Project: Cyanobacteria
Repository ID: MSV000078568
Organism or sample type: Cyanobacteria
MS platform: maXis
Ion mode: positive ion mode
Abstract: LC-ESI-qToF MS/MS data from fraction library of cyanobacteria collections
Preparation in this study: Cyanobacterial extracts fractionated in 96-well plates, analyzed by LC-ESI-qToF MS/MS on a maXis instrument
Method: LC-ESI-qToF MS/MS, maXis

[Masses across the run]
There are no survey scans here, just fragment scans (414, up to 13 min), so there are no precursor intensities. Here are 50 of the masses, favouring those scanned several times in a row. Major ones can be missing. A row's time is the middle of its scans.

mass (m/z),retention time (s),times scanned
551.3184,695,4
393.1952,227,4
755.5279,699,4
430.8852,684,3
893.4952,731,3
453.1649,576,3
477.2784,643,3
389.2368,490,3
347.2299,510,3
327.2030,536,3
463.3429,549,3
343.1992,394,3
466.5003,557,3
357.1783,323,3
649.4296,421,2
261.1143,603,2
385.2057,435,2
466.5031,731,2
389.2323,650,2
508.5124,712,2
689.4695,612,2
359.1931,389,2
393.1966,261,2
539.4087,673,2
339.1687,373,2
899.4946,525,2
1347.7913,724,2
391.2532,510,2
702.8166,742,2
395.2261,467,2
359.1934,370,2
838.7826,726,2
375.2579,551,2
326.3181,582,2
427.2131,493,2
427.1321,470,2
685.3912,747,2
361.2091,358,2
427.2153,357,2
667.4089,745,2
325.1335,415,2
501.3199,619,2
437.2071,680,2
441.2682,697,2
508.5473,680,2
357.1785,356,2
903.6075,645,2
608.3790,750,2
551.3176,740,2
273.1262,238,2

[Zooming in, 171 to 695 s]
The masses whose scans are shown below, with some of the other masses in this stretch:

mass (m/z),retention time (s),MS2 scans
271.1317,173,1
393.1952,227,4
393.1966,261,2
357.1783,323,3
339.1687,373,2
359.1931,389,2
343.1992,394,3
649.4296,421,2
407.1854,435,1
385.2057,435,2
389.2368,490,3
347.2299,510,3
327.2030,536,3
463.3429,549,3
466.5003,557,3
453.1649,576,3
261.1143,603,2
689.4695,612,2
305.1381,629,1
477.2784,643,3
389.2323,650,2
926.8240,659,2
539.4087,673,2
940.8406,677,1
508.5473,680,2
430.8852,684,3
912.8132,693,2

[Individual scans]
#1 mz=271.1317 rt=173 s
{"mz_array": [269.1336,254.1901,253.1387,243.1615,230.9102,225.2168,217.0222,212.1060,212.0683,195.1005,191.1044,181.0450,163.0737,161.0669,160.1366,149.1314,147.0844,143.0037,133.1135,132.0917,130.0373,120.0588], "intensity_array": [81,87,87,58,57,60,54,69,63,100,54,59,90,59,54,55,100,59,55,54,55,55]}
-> Ion formula probably C15H20NaO3+. Another ion of the same compound would help confirm this.

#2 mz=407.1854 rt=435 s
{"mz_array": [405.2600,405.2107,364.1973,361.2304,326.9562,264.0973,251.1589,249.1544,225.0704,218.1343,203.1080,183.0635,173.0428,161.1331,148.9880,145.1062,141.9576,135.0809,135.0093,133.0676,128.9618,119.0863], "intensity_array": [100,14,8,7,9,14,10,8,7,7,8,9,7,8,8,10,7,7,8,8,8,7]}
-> Ion formula probably C23H28NaO5+. A better scan would help confirm this. Much of the strong signal is not assigned to this ion.

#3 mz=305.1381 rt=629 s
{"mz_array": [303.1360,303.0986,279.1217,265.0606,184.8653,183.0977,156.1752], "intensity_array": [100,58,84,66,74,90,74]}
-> Ion formula probably C17H21O5+. Possibly formed in the source.

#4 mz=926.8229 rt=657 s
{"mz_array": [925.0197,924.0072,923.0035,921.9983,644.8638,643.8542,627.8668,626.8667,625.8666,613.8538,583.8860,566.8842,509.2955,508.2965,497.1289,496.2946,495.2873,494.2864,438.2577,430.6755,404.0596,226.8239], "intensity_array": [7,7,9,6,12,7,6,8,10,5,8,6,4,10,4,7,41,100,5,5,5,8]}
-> Ion formula probably C59H108NO6+.

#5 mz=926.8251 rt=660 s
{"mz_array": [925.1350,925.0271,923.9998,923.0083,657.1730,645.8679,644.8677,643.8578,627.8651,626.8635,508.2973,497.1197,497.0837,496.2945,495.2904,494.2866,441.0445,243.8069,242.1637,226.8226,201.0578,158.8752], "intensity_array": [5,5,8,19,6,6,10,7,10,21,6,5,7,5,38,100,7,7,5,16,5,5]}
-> Ion formula probably C59H108NO6+. A better scan would help confirm this.

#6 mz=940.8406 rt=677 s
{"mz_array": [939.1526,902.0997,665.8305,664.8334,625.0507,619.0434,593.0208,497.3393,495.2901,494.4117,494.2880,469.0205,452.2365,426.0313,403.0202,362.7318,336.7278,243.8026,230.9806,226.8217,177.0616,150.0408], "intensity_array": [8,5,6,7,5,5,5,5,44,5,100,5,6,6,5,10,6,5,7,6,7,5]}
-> Ion formula probably C60H110NO6+. A better scan would help confirm this.

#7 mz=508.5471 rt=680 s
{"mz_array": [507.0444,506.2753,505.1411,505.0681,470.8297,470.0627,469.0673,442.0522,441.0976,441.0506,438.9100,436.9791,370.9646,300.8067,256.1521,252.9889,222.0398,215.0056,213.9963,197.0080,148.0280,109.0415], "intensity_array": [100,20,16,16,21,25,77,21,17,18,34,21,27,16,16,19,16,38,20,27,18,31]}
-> Ion formula probably C34H70NO+. A better scan would help confirm this.

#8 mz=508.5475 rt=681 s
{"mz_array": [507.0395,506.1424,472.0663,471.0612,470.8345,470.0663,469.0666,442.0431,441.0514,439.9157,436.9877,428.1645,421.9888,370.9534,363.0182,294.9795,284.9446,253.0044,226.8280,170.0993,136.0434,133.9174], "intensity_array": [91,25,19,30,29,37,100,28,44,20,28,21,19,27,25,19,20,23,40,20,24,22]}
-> Ion formula probably C34H70NO+. A better scan would help confirm this.

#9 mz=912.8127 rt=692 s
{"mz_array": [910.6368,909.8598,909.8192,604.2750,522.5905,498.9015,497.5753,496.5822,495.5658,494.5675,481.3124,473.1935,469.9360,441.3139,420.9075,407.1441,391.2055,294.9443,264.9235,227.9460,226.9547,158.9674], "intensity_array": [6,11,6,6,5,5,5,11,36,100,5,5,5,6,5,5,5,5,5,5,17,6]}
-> Ion formula probably C58H106NO6+. A better scan would help confirm this. Estimated probability 0.70.
Assigned peaks:
- 494.5675 = C34H72N+
- 441.3139 = C32H41O+

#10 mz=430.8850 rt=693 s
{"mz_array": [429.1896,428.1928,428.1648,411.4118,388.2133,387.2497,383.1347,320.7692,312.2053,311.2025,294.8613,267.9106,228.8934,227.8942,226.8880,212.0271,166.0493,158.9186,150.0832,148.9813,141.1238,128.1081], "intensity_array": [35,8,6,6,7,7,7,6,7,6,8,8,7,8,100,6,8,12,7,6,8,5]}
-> Likely inorganic or metal-containing ion. A better scan would help confirm this. Estimated probability 0.59.

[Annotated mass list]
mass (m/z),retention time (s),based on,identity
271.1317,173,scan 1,tentatively C15H20NaO3+
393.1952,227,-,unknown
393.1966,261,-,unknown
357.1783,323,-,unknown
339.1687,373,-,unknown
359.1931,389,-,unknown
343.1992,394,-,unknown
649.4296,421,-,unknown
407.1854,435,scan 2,tentatively C23H28NaO5+ (the spectrum may be mixed)
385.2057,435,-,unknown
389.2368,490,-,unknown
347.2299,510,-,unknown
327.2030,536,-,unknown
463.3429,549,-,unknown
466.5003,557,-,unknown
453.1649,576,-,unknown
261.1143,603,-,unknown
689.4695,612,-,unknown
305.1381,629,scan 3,tentatively C17H21O5+
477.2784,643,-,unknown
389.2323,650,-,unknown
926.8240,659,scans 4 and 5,tentatively C59H108NO6+
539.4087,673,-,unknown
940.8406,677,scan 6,tentatively C60H110NO6+
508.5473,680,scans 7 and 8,tentatively C34H70NO+
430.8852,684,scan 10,probably an inorganic or metal-containing ion
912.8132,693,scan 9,tentatively C58H106NO6+